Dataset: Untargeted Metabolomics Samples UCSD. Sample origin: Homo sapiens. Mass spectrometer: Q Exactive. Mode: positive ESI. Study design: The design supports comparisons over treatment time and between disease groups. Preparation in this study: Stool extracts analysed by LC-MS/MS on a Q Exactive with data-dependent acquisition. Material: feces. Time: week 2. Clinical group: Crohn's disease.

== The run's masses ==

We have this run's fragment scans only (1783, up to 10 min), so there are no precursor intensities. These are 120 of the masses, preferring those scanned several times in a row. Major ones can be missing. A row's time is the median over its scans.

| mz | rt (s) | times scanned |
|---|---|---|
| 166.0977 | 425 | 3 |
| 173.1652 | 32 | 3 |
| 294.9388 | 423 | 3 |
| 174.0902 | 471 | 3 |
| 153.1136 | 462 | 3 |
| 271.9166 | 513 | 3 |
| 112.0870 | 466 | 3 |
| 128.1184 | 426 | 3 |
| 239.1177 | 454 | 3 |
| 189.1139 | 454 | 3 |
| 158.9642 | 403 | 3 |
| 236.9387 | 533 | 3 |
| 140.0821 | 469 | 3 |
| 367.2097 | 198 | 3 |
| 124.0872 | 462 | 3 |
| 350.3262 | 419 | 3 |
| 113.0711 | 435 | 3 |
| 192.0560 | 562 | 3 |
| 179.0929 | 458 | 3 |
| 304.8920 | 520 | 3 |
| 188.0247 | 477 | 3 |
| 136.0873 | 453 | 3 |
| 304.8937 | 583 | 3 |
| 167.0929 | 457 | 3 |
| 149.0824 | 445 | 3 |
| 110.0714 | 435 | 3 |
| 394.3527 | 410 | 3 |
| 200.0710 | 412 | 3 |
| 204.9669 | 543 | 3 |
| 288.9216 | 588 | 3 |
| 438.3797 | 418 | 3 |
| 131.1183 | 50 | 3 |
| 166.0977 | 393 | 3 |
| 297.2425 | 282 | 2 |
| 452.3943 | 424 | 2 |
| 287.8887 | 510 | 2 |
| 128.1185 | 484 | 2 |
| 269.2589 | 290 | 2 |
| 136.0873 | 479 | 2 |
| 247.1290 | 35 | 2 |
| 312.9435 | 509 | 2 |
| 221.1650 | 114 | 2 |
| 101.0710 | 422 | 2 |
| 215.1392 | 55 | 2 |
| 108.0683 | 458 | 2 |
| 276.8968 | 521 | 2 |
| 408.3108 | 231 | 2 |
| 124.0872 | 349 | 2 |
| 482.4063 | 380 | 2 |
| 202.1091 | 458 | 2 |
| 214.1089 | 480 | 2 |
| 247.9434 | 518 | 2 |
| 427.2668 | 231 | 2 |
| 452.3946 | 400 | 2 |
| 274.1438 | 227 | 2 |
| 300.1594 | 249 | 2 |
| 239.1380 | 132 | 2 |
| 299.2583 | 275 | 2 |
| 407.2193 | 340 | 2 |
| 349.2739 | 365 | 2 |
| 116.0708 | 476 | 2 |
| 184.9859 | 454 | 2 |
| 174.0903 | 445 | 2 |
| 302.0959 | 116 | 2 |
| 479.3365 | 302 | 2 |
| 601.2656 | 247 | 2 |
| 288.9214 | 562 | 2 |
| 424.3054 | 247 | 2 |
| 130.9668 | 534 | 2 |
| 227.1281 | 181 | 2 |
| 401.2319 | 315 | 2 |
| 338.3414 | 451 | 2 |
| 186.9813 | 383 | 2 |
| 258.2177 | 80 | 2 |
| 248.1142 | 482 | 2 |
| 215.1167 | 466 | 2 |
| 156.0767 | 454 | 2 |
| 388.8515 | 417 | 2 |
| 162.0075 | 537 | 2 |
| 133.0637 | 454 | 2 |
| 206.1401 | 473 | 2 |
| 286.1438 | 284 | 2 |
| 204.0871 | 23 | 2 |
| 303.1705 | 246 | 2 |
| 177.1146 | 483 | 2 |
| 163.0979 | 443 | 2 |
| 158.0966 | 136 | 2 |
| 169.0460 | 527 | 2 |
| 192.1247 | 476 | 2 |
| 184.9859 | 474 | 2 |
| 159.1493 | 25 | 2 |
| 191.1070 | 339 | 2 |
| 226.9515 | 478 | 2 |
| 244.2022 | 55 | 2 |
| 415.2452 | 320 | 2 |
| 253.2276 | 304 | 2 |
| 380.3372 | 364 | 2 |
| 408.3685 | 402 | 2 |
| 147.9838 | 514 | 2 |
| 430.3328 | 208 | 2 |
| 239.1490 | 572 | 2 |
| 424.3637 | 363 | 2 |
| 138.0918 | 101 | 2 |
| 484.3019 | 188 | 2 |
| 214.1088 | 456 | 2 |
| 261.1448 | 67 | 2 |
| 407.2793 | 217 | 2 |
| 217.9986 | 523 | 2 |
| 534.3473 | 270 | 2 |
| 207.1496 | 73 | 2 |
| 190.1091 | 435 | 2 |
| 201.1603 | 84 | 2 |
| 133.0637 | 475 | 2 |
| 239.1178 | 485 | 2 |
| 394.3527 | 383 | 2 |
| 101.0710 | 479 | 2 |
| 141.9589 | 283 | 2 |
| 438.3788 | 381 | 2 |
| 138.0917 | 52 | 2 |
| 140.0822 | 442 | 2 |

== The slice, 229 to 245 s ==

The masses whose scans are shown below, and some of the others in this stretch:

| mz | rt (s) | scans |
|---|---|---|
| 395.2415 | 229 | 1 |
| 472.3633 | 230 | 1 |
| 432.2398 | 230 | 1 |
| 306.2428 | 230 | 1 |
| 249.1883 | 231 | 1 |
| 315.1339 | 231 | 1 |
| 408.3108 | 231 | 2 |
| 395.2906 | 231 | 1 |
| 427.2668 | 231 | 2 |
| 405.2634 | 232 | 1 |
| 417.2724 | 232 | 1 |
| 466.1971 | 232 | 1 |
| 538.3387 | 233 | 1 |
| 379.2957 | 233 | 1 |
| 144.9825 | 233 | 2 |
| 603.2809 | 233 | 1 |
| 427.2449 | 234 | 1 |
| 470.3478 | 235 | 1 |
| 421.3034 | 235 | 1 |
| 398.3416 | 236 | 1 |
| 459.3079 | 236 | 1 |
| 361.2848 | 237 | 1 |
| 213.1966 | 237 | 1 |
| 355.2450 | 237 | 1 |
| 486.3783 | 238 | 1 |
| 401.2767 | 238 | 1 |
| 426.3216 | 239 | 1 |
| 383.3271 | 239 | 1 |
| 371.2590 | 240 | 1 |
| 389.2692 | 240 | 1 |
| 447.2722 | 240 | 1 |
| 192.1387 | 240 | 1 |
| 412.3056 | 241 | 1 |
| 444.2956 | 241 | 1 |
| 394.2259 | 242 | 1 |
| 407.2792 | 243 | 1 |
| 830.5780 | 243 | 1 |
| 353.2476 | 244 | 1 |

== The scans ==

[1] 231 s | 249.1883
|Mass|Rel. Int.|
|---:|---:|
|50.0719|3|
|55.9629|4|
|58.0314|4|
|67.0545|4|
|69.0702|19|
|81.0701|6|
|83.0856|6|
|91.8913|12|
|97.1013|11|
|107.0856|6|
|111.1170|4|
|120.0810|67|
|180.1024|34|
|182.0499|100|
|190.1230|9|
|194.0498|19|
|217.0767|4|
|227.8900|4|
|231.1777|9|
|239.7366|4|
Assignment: No confident formula. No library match.

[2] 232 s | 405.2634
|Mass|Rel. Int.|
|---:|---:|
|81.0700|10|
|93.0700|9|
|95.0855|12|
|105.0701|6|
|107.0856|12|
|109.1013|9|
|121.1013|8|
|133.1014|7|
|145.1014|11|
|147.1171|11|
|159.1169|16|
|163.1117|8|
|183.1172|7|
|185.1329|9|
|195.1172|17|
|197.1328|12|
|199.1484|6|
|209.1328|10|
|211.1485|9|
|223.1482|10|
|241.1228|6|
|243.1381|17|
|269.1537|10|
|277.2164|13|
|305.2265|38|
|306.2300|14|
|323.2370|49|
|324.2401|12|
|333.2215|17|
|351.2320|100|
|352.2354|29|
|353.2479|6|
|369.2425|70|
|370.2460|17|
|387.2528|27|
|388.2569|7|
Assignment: Formula C24H36O5, ion [M+H]+. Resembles 3a-7,12-diketo-cholanic-acid (CC(CCC(=O)O)C1CCC2C3C(=O)CC4CC(O)CCC4(C)C3CC(=O)C12C) but not peak for peak; possibly an isomer.
Peaks:
- m/z 387.2528 C24H35O4+
- m/z 369.2425 C24H33O3+
- m/z 351.2320 C24H31O2+
- m/z 333.2215 C24H29O+
- m/z 323.2370 C23H31O+
- m/z 305.2265 C23H29+
- m/z 243.1381 C16H19O2+
- m/z 211.1485 C16H19+
- m/z 209.1328 C16H17+
- m/z 199.1484 C15H19+
- m/z 197.1328 C15H17+
- m/z 195.1172 C15H15+
- m/z 185.1329 C14H17+
- m/z 183.1172 C14H15+
- m/z 163.1117 C11H15O+
- m/z 159.1169 C12H15+
- m/z 147.1171 C11H15+
- m/z 145.1014 C11H13+
- m/z 133.1014 C10H13+
- m/z 121.1013 C9H13+
- m/z 109.1013 C8H13+
- m/z 107.0856 C8H11+
- m/z 105.0701 C8H9+
- m/z 95.0855 C7H11+
- m/z 93.0700 C7H9+

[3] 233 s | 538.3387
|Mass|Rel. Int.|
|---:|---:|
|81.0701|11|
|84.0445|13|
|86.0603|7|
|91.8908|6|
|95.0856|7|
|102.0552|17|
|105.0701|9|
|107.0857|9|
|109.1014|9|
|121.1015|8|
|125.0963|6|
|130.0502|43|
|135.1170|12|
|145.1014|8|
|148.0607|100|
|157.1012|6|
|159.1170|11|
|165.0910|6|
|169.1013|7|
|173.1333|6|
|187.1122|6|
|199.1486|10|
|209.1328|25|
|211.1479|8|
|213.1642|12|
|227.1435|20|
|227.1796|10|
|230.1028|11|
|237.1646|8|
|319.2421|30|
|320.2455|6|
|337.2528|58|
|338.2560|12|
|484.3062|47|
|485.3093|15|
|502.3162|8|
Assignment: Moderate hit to Glu-CA, CC(CCC(=O)NC(CCC(=O)O)C(=O)O)C1CCC2C3C(O)CC4CC(O)CCC4(C)C3CC(O)C12C; C29H47NO8 as [M+H]+. The formula is firmer than the structure. The spectrum does not separate it from Glu-aMCA (CC(CCC(=O)NC(CCC(=O)O)C(=O)O)C1CCC2C3C(O)C(O)C4CC(O)CCC4(C)C3CCC12C).
Peaks:
- m/z 502.3162 C29H44NO6+
- m/z 484.3062 C29H42NO5+
- m/z 237.1646 C18H21+
- m/z 230.1028 C10H16NO5+
- m/z 227.1796 C17H23+
- m/z 227.1435 C16H19O+
- m/z 213.1642 C16H21+
- m/z 211.1479 C16H19+
- m/z 209.1328 C16H17+
- m/z 199.1486 C15H19+
- m/z 159.1170 C12H15+
- m/z 157.1012 C12H13+
- m/z 148.0607 C5H10NO4+
- m/z 145.1014 C11H13+
- m/z 130.0502 C5H8NO3+
- m/z 109.1014 C8H13+
- m/z 107.0857 C8H11+
- m/z 102.0552 C4H8NO2+
- m/z 95.0856 C7H11+
- m/z 84.0445 C4H6NO+

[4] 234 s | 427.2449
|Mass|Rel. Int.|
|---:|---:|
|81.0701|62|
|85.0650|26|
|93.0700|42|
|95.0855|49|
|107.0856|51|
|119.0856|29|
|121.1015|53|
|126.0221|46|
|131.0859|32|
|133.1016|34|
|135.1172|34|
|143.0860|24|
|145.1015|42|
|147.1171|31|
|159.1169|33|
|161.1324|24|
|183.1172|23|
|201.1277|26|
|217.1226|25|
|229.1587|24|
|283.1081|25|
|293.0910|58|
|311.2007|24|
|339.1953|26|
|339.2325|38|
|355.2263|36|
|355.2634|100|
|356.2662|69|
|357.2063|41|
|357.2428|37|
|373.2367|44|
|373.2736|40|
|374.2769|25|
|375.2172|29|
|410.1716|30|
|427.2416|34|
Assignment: Comes out with scan 2, and together they fit one molecule, C24H36O5, as [M+H]+ there and [M+Na]+ here. [M+Na]+ of C24H36O5; probably 3a-7,12-diketo-cholanic-acid, CC(CCC(=O)O)C1CCC2C3C(=O)CC4CC(O)CCC4(C)C3CC(=O)C12C or a near isomer. This ion alone may not settle the call. (p = 0.76).
Peaks:
- m/z 427.2416 C24H36NaO5+ (precursor)
- m/z 375.2172 C22H31O5+
- m/z 357.2428 C23H33O3+
- m/z 357.2063 C22H29O4+
- m/z 339.2325 C23H31O2+
- m/z 339.1953 C22H27O3+
- m/z 311.2007 C21H27O2+
- m/z 229.1587 C16H21O+
- m/z 217.1226 C14H17O2+
- m/z 201.1277 C14H17O+
- m/z 183.1172 C14H15+
- m/z 161.1324 C12H17+
- m/z 159.1169 C12H15+
- m/z 147.1171 C11H15+
- m/z 145.1015 C11H13+
- m/z 143.0860 C11H11+
- m/z 135.1172 C10H15+
- m/z 133.1016 C10H13+
- m/z 131.0859 C10H11+
- m/z 121.1015 C9H13+
- m/z 119.0856 C9H11+
- m/z 107.0856 C8H11+
- m/z 95.0855 C7H11+
- m/z 93.0700 C7H9+
- m/z 85.0650 C5H9O+
- m/z 81.0701 C6H9+

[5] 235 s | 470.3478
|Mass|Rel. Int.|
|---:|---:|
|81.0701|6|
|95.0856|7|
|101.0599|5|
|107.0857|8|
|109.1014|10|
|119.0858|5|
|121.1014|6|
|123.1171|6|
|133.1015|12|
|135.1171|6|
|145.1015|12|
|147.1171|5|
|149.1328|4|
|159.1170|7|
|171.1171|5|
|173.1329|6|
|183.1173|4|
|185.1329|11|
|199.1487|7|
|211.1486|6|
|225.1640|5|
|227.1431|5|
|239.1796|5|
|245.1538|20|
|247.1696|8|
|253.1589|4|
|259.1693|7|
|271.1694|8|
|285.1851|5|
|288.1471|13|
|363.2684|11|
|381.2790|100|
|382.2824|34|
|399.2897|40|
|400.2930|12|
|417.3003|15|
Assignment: Likely formula C26H44O6 ([M+NH4]+, ion C26H48NO6+). (p = 0.93). Likely class: Steroids and steroid derivatives.
Structure candidates for C26H44O6 [M+NH4]+, most likely first:
- CCC1C(O)C2C(CC(O)C3(C)C2CC(O)C3C(C)CCC(=O)O)C2(C)CCC(O)CC12 (0.11)
- CCC1C(O)C2C(C(O)C(O)C3(C)C(C(C)CCC(=O)O)CCC23)C2(C)CCC(O)CC12 (in silico) (0.05)
- CCC1C(O)C2C(CC(O)C3(C)C(CCC(CO)C(=O)O)CCC23)C2(C)CCC(O)CC12 (0.04)
- not listed (0.80)
Peaks:
- m/z 417.3003 C26H41O4+
- m/z 399.2897 C26H39O3+
- m/z 381.2790 C26H37O2+
- m/z 253.1589 C18H21O+
- m/z 247.1696 C16H23O2+
- m/z 245.1538 C16H21O2+
- m/z 239.1796 C18H23+
- m/z 227.1431 C16H19O+
- m/z 225.1640 C17H21+
- m/z 211.1486 C16H19+
- m/z 199.1487 C15H19+
- m/z 185.1329 C14H17+
- m/z 183.1173 C14H15+
- m/z 173.1329 C13H17+
- m/z 171.1171 C13H15+
- m/z 159.1170 C12H15+
- m/z 149.1328 C11H17+
- m/z 147.1171 C11H15+
- m/z 145.1015 C11H13+
- m/z 135.1171 C10H15+
- m/z 133.1015 C10H13+
- m/z 123.1171 C9H15+
- m/z 121.1014 C9H13+
- m/z 119.0858 C9H11+
- m/z 109.1014 C8H13+
- m/z 107.0857 C8H11+
- m/z 101.0599 C5H9O2+
- m/z 95.0856 C7H11+
- m/z 81.0701 C6H9+

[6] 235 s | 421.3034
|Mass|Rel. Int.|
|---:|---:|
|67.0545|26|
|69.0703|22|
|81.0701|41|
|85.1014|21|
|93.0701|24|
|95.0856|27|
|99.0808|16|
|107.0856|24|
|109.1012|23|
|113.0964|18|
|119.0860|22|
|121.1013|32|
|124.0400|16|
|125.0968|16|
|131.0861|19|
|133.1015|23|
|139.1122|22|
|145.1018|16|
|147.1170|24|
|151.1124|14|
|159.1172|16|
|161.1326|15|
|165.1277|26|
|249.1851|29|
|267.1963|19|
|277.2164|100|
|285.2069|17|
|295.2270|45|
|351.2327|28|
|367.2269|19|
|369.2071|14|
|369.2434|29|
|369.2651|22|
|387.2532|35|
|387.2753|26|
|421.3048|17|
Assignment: Likely formula C22H42N2O4 ([M+Na]+, ion C22H42N2NaO4+). This ion alone may not settle the call. (p = 0.82).
Peaks:
- m/z 421.3048 C22H42N2NaO4+ (precursor)
- m/z 295.2270 C18H31O3+
- m/z 285.2069 C16H29O4+
- m/z 277.2164 C18H29O2+
- m/z 267.1963 C16H27O3+
- m/z 249.1851 C16H25O2+
- m/z 165.1277 C11H17O+
- m/z 161.1326 C12H17+
- m/z 159.1172 C12H15+
- m/z 151.1124 C10H15O+
- m/z 147.1170 C11H15+
- m/z 145.1018 C11H13+
- m/z 139.1122 C9H15O+
- m/z 133.1015 C10H13+
- m/z 131.0861 C10H11+
- m/z 125.0968 C8H13O+
- m/z 124.0400 C6H6NO2+
- m/z 121.1013 C9H13+
- m/z 119.0860 C9H11+
- m/z 113.0964 C7H13O+
- m/z 109.1012 C8H13+
- m/z 107.0856 C8H11+
- m/z 99.0808 C6H11O+
- m/z 95.0856 C7H11+
- m/z 93.0701 C7H9+
- m/z 85.1014 C6H13+
- m/z 81.0701 C6H9+
- m/z 69.0703 C5H9+
- m/z 67.0545 C5H7+

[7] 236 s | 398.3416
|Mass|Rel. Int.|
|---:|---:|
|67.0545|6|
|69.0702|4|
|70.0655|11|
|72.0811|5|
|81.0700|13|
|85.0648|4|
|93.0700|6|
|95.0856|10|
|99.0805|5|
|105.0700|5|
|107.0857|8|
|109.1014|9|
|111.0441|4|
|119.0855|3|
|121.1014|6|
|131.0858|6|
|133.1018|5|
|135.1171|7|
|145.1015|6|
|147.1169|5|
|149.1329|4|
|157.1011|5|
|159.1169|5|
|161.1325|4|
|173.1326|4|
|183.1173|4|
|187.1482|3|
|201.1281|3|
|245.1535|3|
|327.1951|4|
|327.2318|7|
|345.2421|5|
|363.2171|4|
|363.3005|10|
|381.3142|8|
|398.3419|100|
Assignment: Best ion formula, uncertain: C27H44NO+. This ion alone may not settle the call. (p = 0.65).
Peaks:
- m/z 398.3419 C27H44NO+ (precursor)
- m/z 381.3142 C27H41O+
- m/z 201.1281 C14H17O+
- m/z 187.1482 C14H19+
- m/z 183.1173 C14H15+
- m/z 173.1326 C13H17+
- m/z 161.1325 C12H17+
- m/z 159.1169 C12H15+
- m/z 157.1011 C12H13+
- m/z 149.1329 C11H17+
- m/z 147.1169 C11H15+
- m/z 145.1015 C11H13+
- m/z 135.1171 C10H15+
- m/z 133.1018 C10H13+
- m/z 131.0858 C10H11+
- m/z 121.1014 C9H13+
- m/z 119.0855 C9H11+
- m/z 109.1014 C8H13+
- m/z 107.0857 C8H11+
- m/z 105.0700 C8H9+
- m/z 99.0805 C6H11O+
- m/z 95.0856 C7H11+
- m/z 93.0700 C7H9+
- m/z 85.0648 C5H9O+
- m/z 81.0700 C6H9+
- m/z 72.0811 C4H10N+
- m/z 70.0655 C4H8N+
- m/z 69.0702 C5H9+
- m/z 67.0545 C5H7+

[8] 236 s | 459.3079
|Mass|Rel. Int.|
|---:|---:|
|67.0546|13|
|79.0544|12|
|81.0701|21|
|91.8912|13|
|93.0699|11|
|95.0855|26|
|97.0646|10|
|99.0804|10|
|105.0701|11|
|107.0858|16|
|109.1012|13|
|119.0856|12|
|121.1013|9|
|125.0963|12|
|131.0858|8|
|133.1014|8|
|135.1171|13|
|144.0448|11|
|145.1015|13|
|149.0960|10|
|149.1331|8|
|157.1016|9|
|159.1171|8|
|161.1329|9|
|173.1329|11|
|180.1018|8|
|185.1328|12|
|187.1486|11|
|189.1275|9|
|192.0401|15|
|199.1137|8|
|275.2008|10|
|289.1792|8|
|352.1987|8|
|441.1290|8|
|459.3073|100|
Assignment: By mass alone: 173.1329 C13H17+, 161.1329 C12H17+, 159.1171 C12H15+, 157.1016 C12H13+, 149.1331 C11H17+, 145.1015 C11H13+, 135.1171 C10H15+, 133.1014 C10H13+, 131.0858 C10H11+, 125.0963 C8H13O+, 121.1013 C9H13+, 119.0856 C9H11+, 109.1012 C8H13+, 107.0858 C8H11+, 105.0701 C8H9+, 95.0855 C7H11+, 93.0699 C7H9+, 81.0701 C6H9+, 79.0544 C6H7+, 67.0546 C5H7+. No confident formula. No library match.

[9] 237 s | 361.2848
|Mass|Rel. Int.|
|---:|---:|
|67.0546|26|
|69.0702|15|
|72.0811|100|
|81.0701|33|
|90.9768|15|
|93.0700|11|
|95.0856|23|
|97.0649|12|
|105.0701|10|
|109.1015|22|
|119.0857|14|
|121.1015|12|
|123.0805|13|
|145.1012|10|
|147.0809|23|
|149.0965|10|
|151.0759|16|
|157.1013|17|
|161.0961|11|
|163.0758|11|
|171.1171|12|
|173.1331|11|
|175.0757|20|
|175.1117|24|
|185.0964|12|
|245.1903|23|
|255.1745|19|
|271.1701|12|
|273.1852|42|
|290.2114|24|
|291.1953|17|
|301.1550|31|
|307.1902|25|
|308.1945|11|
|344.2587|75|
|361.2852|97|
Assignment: Ion formula C22H37N2O2+; adduct and structure open. (p = 0.92).
Peaks:
- m/z 361.2852 C22H37N2O2+ (precursor)
- m/z 344.2587 C22H34NO2+
- m/z 290.2114 C18H28NO2+
- m/z 273.1852 C18H25O2+
- m/z 245.1903 C17H25O+
- m/z 185.0964 C13H13O+
- m/z 175.1117 C12H15O+
- m/z 175.0757 C11H11O2+
- m/z 173.1331 C13H17+
- m/z 171.1171 C13H15+
- m/z 163.0758 C10H11O2+
- m/z 161.0961 C11H13O+
- m/z 157.1013 C12H13+
- m/z 151.0759 C9H11O2+
- m/z 149.0965 C10H13O+
- m/z 147.0809 C10H11O+
- m/z 145.1012 C11H13+
- m/z 123.0805 C8H11O+
- m/z 121.1015 C9H13+
- m/z 119.0857 C9H11+
- m/z 109.1015 C8H13+
- m/z 105.0701 C8H9+
- m/z 97.0649 C6H9O+
- m/z 95.0856 C7H11+
- m/z 93.0700 C7H9+
- m/z 81.0701 C6H9+
- m/z 72.0811 C4H10N+
- m/z 69.0702 C5H9+
- m/z 67.0546 C5H7+

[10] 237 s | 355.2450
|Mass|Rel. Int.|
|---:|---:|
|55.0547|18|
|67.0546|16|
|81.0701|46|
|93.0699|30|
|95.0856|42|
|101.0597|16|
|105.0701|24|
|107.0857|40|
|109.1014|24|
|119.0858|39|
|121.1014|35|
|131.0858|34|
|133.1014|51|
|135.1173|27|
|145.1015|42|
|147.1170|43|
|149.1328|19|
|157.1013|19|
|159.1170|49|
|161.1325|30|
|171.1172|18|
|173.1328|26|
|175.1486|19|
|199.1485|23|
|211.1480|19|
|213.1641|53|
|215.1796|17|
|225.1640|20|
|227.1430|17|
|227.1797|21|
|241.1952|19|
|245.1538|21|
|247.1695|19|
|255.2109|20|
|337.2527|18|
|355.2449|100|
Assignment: By mass alone: 173.1328 C13H17+, 171.1172 C13H15+, 161.1325 C12H17+, 159.1170 C12H15+, 157.1013 C12H13+, 149.1328 C11H17+, 147.1170 C11H15+, 145.1015 C11H13+, 135.1173 C10H15+, 133.1014 C10H13+, 131.0858 C10H11+, 121.1014 C9H13+, 119.0858 C9H11+, 109.1014 C8H13+, 107.0857 C8H11+, 105.0701 C8H9+, 101.0597 C5H9O2+, 95.0856 C7H11+, 93.0699 C7H9+, 81.0701 C6H9+, 67.0546 C5H7+, 55.0547 C4H7+. No confident formula. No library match.

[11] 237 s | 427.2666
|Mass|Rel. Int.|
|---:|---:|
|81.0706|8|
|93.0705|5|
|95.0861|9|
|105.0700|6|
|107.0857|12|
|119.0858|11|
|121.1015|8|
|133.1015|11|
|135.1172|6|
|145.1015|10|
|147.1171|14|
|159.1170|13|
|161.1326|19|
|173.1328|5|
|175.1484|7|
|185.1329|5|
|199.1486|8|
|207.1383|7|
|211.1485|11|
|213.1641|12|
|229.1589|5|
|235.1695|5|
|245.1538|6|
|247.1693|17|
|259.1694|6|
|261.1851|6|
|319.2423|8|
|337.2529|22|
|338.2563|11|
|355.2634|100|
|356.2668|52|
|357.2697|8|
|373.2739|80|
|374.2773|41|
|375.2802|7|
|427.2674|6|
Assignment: Best ion formula, uncertain: C21H40NaO7+. This ion alone may not settle the call.

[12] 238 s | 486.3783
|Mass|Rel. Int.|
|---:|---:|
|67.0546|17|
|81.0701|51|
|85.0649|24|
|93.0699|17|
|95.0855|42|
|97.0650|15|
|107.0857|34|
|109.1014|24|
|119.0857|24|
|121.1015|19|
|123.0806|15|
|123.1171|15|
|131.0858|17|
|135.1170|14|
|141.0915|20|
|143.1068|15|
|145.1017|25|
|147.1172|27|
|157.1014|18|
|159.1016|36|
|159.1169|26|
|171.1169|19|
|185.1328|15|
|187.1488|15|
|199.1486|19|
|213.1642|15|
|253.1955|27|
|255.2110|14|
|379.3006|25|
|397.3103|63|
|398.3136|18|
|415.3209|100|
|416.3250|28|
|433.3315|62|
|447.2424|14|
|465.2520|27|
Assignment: Best ion formula, uncertain: C27H52NO6+. (p = 0.80).
Peaks:
- m/z 433.3315 C27H45O4+
- m/z 415.3209 C27H43O3+
- m/z 397.3103 C27H41O2+
- m/z 255.2110 C19H27+
- m/z 253.1955 C19H25+
- m/z 213.1642 C16H21+
- m/z 199.1486 C15H19+
- m/z 187.1488 C14H19+
- m/z 185.1328 C14H17+
- m/z 171.1169 C13H15+
- m/z 159.1169 C12H15+
- m/z 159.1016 C8H15O3+
- m/z 157.1014 C12H13+
- m/z 147.1172 C11H15+
- m/z 145.1017 C11H13+
- m/z 143.1068 C8H15O2+
- m/z 141.0915 C8H13O2+
- m/z 135.1170 C10H15+
- m/z 131.0858 C10H11+
- m/z 123.1171 C9H15+
- m/z 123.0806 C8H11O+
- m/z 121.1015 C9H13+
- m/z 119.0857 C9H11+
- m/z 109.1014 C8H13+
- m/z 107.0857 C8H11+
- m/z 97.0650 C6H9O+
- m/z 95.0855 C7H11+
- m/z 93.0699 C7H9+
- m/z 85.0649 C5H9O+
- m/z 81.0701 C6H9+
- m/z 67.0546 C5H7+

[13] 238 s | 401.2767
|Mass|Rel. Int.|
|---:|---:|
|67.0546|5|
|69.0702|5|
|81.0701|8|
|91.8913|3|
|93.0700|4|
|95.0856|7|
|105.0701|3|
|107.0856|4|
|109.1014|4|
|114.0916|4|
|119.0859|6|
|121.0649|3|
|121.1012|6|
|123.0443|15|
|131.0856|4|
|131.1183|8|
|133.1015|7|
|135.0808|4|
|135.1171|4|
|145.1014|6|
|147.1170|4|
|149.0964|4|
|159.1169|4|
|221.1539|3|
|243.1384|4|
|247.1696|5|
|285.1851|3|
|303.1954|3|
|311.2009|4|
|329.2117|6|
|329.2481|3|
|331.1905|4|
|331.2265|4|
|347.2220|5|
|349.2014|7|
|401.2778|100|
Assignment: Likely formula C22H38N2O3 ([M+Na]+, ion C22H38N2NaO3+). This ion alone may not settle the call. (p = 0.76).
Peaks:
- m/z 401.2778 C22H38N2NaO3+ (precursor)
- m/z 331.2265 C21H31O3+
- m/z 329.2481 C22H33O2+
- m/z 303.1954 C19H27O3+
- m/z 285.1851 C19H25O2+
- m/z 247.1696 C16H23O2+
- m/z 221.1539 C14H21O2+
- m/z 159.1169 C12H15+
- m/z 149.0964 C10H13O+
- m/z 147.1170 C11H15+
- m/z 145.1014 C11H13+
- m/z 135.1171 C10H15+
- m/z 135.0808 C9H11O+
- m/z 133.1015 C10H13+
- m/z 131.1183 C6H15N2O+
- m/z 131.0856 C10H11+
- m/z 123.0443 C7H7O2+
- m/z 121.1012 C9H13+
- m/z 121.0649 C8H9O+
- m/z 119.0859 C9H11+
- m/z 114.0916 C6H12NO+
- m/z 109.1014 C8H13+
- m/z 107.0856 C8H11+
- m/z 105.0701 C8H9+
- m/z 95.0856 C7H11+
- m/z 93.0700 C7H9+
- m/z 81.0701 C6H9+
- m/z 69.0702 C5H9+
- m/z 67.0546 C5H7+

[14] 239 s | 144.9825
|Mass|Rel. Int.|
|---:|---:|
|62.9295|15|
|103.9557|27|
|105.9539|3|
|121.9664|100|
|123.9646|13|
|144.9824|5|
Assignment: Likely inorganic or metal-containing ion. (p = 0.80)

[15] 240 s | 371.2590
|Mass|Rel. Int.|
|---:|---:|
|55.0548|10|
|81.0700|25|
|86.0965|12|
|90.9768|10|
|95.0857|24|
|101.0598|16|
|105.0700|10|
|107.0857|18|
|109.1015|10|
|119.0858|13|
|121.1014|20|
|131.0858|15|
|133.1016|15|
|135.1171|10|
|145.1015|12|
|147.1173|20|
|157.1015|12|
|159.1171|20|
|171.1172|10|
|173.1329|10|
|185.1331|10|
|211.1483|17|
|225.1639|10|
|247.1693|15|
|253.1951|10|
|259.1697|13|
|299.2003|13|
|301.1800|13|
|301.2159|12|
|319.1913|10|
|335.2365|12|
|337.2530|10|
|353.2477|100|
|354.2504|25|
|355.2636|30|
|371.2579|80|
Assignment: Mass differences fit H2O to 353.2477. By mass alone: 173.1329 C13H17+, 171.1172 C13H15+, 159.1171 C12H15+, 157.1015 C12H13+, 147.1173 C11H15+, 145.1015 C11H13+, 135.1171 C10H15+, 133.1016 C10H13+, 131.0858 C10H11+, 121.1014 C9H13+, 119.0858 C9H11+, 109.1015 C8H13+, 107.0857 C8H11+, 105.0700 C8H9+, 101.0598 C5H9O2+, 95.0857 C7H11+, 86.0965 C5H12N+, 81.0700 C6H9+, 55.0548 C4H7+. No confident formula. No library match.

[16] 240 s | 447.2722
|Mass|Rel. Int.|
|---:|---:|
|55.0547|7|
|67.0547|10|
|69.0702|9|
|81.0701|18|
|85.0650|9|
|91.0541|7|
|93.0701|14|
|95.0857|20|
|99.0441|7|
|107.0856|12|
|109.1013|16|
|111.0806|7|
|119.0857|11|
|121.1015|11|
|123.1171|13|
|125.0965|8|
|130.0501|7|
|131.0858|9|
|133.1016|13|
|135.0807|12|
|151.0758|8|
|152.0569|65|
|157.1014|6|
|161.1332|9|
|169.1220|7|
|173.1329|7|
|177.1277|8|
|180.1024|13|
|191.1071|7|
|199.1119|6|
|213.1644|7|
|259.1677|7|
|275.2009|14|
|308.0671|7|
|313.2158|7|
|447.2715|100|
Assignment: Best ion formula, uncertain: C24H40NaO6+. A better scan would help confirm this. (p = 0.74).
Peaks:
- m/z 447.2715 C24H40NaO6+ (precursor)
- m/z 275.2009 C18H27O2+
- m/z 259.1677 C15H24NaO2+
- m/z 213.1644 C16H21+
- m/z 199.1119 C14H15O+
- m/z 191.1071 C12H15O2+
- m/z 177.1277 C12H17O+
- m/z 173.1329 C13H17+
- m/z 169.1220 C10H17O2+
- m/z 161.1332 C12H17+
- m/z 157.1014 C12H13+
- m/z 151.0758 C9H11O2+
- m/z 135.0807 C9H11O+
- m/z 133.1016 C10H13+
- m/z 131.0858 C10H11+
- m/z 125.0965 C8H13O+
- m/z 123.1171 C9H15+
- m/z 121.1015 C9H13+
- m/z 119.0857 C9H11+
- m/z 111.0806 C7H11O+
- m/z 109.1013 C8H13+
- m/z 107.0856 C8H11+
- m/z 99.0441 C5H7O2+
- m/z 95.0857 C7H11+
- m/z 93.0701 C7H9+
- m/z 91.0541 C7H7+
- m/z 85.0650 C5H9O+
- m/z 81.0701 C6H9+
- m/z 69.0702 C5H9+
- m/z 67.0547 C5H7+
- m/z 55.0547 C4H7+

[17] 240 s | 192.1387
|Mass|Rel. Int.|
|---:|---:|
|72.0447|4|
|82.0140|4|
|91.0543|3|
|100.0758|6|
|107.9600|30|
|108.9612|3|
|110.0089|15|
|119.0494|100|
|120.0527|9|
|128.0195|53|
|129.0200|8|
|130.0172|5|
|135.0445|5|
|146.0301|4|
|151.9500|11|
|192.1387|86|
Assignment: Ion formula C12H18NO+; adduct and structure open.

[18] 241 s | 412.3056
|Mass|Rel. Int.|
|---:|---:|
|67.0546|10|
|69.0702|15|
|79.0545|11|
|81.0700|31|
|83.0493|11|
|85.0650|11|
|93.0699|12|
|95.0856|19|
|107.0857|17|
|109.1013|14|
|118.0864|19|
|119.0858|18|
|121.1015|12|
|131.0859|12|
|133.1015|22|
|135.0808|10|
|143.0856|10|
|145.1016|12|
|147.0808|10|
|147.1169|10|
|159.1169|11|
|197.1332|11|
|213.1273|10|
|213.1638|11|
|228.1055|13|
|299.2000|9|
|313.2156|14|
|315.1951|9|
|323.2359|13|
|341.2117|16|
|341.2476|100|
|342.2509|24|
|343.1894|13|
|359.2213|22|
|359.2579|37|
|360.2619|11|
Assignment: Likely formula C23H38O5 ([M+NH4]+, ion C23H42NO5+). (p = 0.82).
Peaks:
- m/z 359.2579 C23H35O3+
- m/z 341.2476 C23H33O2+
- m/z 313.2156 C21H29O2+
- m/z 299.2000 C20H27O2+
- m/z 213.1638 C16H21+
- m/z 213.1273 C15H17O+
- m/z 197.1332 C15H17+
- m/z 159.1169 C12H15+
- m/z 147.1169 C11H15+
- m/z 147.0808 C10H11O+
- m/z 145.1016 C11H13+
- m/z 143.0856 C11H11+
- m/z 135.0808 C9H11O+
- m/z 133.1015 C10H13+
- m/z 131.0859 C10H11+
- m/z 121.1015 C9H13+
- m/z 119.0858 C9H11+
- m/z 109.1013 C8H13+
- m/z 107.0857 C8H11+
- m/z 95.0856 C7H11+
- m/z 93.0699 C7H9+
- m/z 85.0650 C5H9O+
- m/z 83.0493 C5H7O+
- m/z 81.0700 C6H9+
- m/z 79.0545 C6H7+
- m/z 69.0702 C5H9+
- m/z 67.0546 C5H7+

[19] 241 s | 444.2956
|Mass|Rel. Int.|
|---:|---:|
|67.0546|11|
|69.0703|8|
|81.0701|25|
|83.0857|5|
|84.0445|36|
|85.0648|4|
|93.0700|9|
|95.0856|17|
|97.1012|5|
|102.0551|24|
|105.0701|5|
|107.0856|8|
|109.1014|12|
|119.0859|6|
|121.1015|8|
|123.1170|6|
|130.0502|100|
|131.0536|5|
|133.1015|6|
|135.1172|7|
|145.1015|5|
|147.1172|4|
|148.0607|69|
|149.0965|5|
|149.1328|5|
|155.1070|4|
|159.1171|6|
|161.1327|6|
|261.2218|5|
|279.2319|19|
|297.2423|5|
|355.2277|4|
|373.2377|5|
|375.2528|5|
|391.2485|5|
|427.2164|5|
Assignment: [M+H]+ of C23H41NO7; a weak lead is 2-(17-carboxyheptadecanoylamino)pentanedioic acid, O=C(O)CCCCCCCCCCCCCCCCC(=O)NC(CCC(=O)O)C(=O)O or something close to it. (p = 0.52).
Structure candidates for C23H41NO7 [M+H]+, most likely first:
- 2-(17-carboxyheptadecanoylamino)pentanedioic acid, O=C(O)CCCCCCCCCCCCCCCCC(=O)NC(CCC(=O)O)C(=O)O (0.17)
- O=C(O)CCC(NC(=O)CCCCCCCC1OC1CCCCCCCCO)C(=O)O (in silico) (0.05)
- CCCCCCC(O)CC1OC1CCCCCCCC(=O)NC(CCC(=O)O)C(=O)O (in silico) (0.04)
- not listed (0.74)
Peaks:
- m/z 391.2485 C23H35O5+
- m/z 373.2377 C23H33O4+
- m/z 355.2277 C23H31O3+
- m/z 297.2423 C18H33O3+
- m/z 279.2319 C18H31O2+
- m/z 261.2218 C18H29O+
- m/z 161.1327 C12H17+
- m/z 159.1171 C12H15+
- m/z 155.1070 C9H15O2+
- m/z 149.1328 C11H17+
- m/z 149.0965 C10H13O+
- m/z 148.0607 C5H10NO4+
- m/z 147.1172 C11H15+
- m/z 145.1015 C11H13+
- m/z 135.1172 C10H15+
- m/z 133.1015 C10H13+
- m/z 130.0502 C5H8NO3+
- m/z 123.1170 C9H15+
- m/z 121.1015 C9H13+
- m/z 119.0859 C9H11+
- m/z 109.1014 C8H13+
- m/z 107.0856 C8H11+
- m/z 105.0701 C8H9+
- m/z 102.0551 C4H8NO2+
- m/z 97.1012 C7H13+
- m/z 95.0856 C7H11+
- m/z 93.0700 C7H9+
- m/z 85.0648 C5H9O+
- m/z 84.0445 C4H6NO+
- m/z 83.0857 C6H11+
- m/z 81.0701 C6H9+
- m/z 69.0703 C5H9+
- m/z 67.0546 C5H7+

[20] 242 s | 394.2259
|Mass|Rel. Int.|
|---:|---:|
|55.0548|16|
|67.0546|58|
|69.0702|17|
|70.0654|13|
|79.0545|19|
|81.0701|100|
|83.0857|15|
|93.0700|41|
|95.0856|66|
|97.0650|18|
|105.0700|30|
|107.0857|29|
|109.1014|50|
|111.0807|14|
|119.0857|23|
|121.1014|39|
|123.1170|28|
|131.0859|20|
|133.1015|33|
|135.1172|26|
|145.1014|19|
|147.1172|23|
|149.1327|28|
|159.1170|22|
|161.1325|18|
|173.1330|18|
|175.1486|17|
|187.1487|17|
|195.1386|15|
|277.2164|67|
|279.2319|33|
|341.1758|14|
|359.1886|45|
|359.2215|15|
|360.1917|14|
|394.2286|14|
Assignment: Likely formula C18H32O6S ([M+NH4]+, ion C18H36NO6S+). (p = 0.88).
Peaks:
- m/z 394.2286 C18H36NO6S+ (precursor)
- m/z 359.1886 C18H31O5S+
- m/z 195.1386 C12H19O2+
- m/z 187.1487 C14H19+
- m/z 175.1486 C13H19+
- m/z 173.1330 C13H17+
- m/z 161.1325 C12H17+
- m/z 159.1170 C12H15+
- m/z 149.1327 C11H17+
- m/z 147.1172 C11H15+
- m/z 145.1014 C11H13+
- m/z 135.1172 C10H15+
- m/z 133.1015 C10H13+
- m/z 131.0859 C10H11+
- m/z 123.1170 C9H15+
- m/z 121.1014 C9H13+
- m/z 119.0857 C9H11+
- m/z 111.0807 C7H11O+
- m/z 109.1014 C8H13+
- m/z 107.0857 C8H11+
- m/z 105.0700 C8H9+
- m/z 97.0650 C6H9O+
- m/z 95.0856 C7H11+
- m/z 93.0700 C7H9+
- m/z 83.0857 C6H11+
- m/z 81.0701 C6H9+
- m/z 79.0545 C6H7+
- m/z 69.0702 C5H9+
- m/z 67.0546 C5H7+
- m/z 55.0548 C4H7+

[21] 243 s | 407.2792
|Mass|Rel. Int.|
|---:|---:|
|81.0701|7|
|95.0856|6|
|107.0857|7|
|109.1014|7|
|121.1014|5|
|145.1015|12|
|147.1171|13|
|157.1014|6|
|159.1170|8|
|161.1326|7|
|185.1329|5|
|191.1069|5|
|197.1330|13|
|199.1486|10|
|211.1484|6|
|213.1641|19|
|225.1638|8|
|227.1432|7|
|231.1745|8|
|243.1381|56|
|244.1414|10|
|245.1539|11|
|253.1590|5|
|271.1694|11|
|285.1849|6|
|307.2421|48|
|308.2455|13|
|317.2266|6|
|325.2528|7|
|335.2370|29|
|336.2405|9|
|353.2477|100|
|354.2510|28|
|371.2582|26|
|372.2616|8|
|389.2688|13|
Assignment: Neutral formula C24H38O5 ([M+H]+); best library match 3-alpha-7-beta-12-keto, SMILES CC(CCC(=O)O)C1CCC2C3C(O)CC4CC(O)CCC4(C)C3CC(=O)C12C.
Peaks:
- m/z 389.2688 C24H37O4+
- m/z 371.2582 C24H35O3+
- m/z 353.2477 C24H33O2+
- m/z 335.2370 C24H31O+
- m/z 325.2528 C23H33O+
- m/z 317.2266 C24H29+
- m/z 307.2421 C23H31+
- m/z 245.1539 C16H21O2+
- m/z 231.1745 C16H23O+
- m/z 213.1641 C16H21+
- m/z 211.1484 C16H19+
- m/z 199.1486 C15H19+
- m/z 197.1330 C15H17+
- m/z 191.1069 C12H15O2+
- m/z 185.1329 C14H17+
- m/z 161.1326 C12H17+
- m/z 159.1170 C12H15+
- m/z 157.1014 C12H13+
- m/z 147.1171 C11H15+
- m/z 145.1015 C11H13+
- m/z 121.1014 C9H13+
- m/z 109.1014 C8H13+
- m/z 107.0857 C8H11+
- m/z 95.0856 C7H11+
- m/z 81.0701 C6H9+

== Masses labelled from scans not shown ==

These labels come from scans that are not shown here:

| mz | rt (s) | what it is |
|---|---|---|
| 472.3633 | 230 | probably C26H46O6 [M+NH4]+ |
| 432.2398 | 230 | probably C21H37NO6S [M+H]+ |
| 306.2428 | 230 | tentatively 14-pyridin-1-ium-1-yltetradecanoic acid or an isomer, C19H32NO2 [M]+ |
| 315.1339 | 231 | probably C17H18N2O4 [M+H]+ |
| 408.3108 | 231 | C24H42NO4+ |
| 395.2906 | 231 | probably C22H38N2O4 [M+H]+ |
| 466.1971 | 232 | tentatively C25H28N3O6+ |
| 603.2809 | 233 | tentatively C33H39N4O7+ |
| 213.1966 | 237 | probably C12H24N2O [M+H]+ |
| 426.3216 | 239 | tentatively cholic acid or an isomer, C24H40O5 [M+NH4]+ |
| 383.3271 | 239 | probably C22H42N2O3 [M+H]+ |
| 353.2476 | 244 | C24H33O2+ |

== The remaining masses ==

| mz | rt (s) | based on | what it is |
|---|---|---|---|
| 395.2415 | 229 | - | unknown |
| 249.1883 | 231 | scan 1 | unknown |
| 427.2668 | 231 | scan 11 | tentatively C21H40NaO7+ |
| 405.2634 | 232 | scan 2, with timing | probably [M+H]+ of the molecule that gives 427.2449 (likely 3a-7,12-diketo-cholanic-acid or an isomer) |
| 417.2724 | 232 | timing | probably [M+Na]+ of the molecule that gives 395.2906 (C22H38N2O4) |
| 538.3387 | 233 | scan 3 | tentatively Glu-CA or an isomer, C29H47NO8 [M+H]+ |
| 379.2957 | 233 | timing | probably [M+H]+ of the molecule that gives 401.2767 (C22H38N2O3) |
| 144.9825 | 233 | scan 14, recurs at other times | probably an inorganic or metal-containing ion (perhaps background, or a peak's tail) |
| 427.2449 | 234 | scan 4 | likely 3a-7,12-diketo-cholanic-acid or an isomer, C24H36O5 [M+Na]+ |
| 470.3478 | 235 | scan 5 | probably C26H44O6 [M+NH4]+ |
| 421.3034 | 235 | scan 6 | probably C22H42N2O4 [M+Na]+ |
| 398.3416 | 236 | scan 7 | tentatively C27H44NO+ |
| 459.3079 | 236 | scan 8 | unknown |
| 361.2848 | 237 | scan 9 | C22H37N2O2+ |
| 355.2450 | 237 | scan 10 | unknown |
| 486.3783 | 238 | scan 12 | tentatively C27H52NO6+ |
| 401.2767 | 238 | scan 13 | probably C22H38N2O3 [M+Na]+ |
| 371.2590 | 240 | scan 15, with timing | probably [M+H-2H2O]+ of the molecule that gives 407.2792 (putatively 3-alpha-7-beta-12-keto) |
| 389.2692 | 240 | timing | probably [M+H-H2O]+ of the molecule that gives 407.2792 (putatively 3-alpha-7-beta-12-keto) |
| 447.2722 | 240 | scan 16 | tentatively C24H40NaO6+ |
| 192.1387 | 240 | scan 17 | probably C12H18NO+ |
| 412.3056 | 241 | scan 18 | probably C23H38O5 [M+NH4]+ |
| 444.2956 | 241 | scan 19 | tentatively 2-(17-carboxyheptadecanoylamino)pentanedioic acid or an isomer, C23H41NO7 [M+H]+ |
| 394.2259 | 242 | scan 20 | probably C18H32O6S [M+NH4]+ |
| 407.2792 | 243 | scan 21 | putatively 3-alpha-7-beta-12-keto, C24H38O5 [M+H]+ |
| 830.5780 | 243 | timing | probably [2M+NH4]+ of the molecule that gives 407.2792 (putatively 3-alpha-7-beta-12-keto) |

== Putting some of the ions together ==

- At 231 s, 2 masses probably come from one molecule, C22H38N2O4: 395.2906 [M+H]+ and 417.2724 [M+Na]+.
- At 234 s, 2 masses probably come from one molecule, likely 3a-7,12-diketo-cholanic-acid or an isomer (C24H36O5): 427.2449 [M+Na]+ and 405.2634 [M+H]+.
- At 238 s, 2 masses probably come from one molecule, C22H38N2O3: 401.2767 [M+Na]+ and 379.2957 [M+H]+.
- At 243 s, 4 masses probably come from one molecule, putatively 3-alpha-7-beta-12-keto (C24H38O5): 407.2792 [M+H]+, 389.2692 [M+H-H2O]+, 371.2590 [M+H-2H2O]+ and 830.5780 [2M+NH4]+.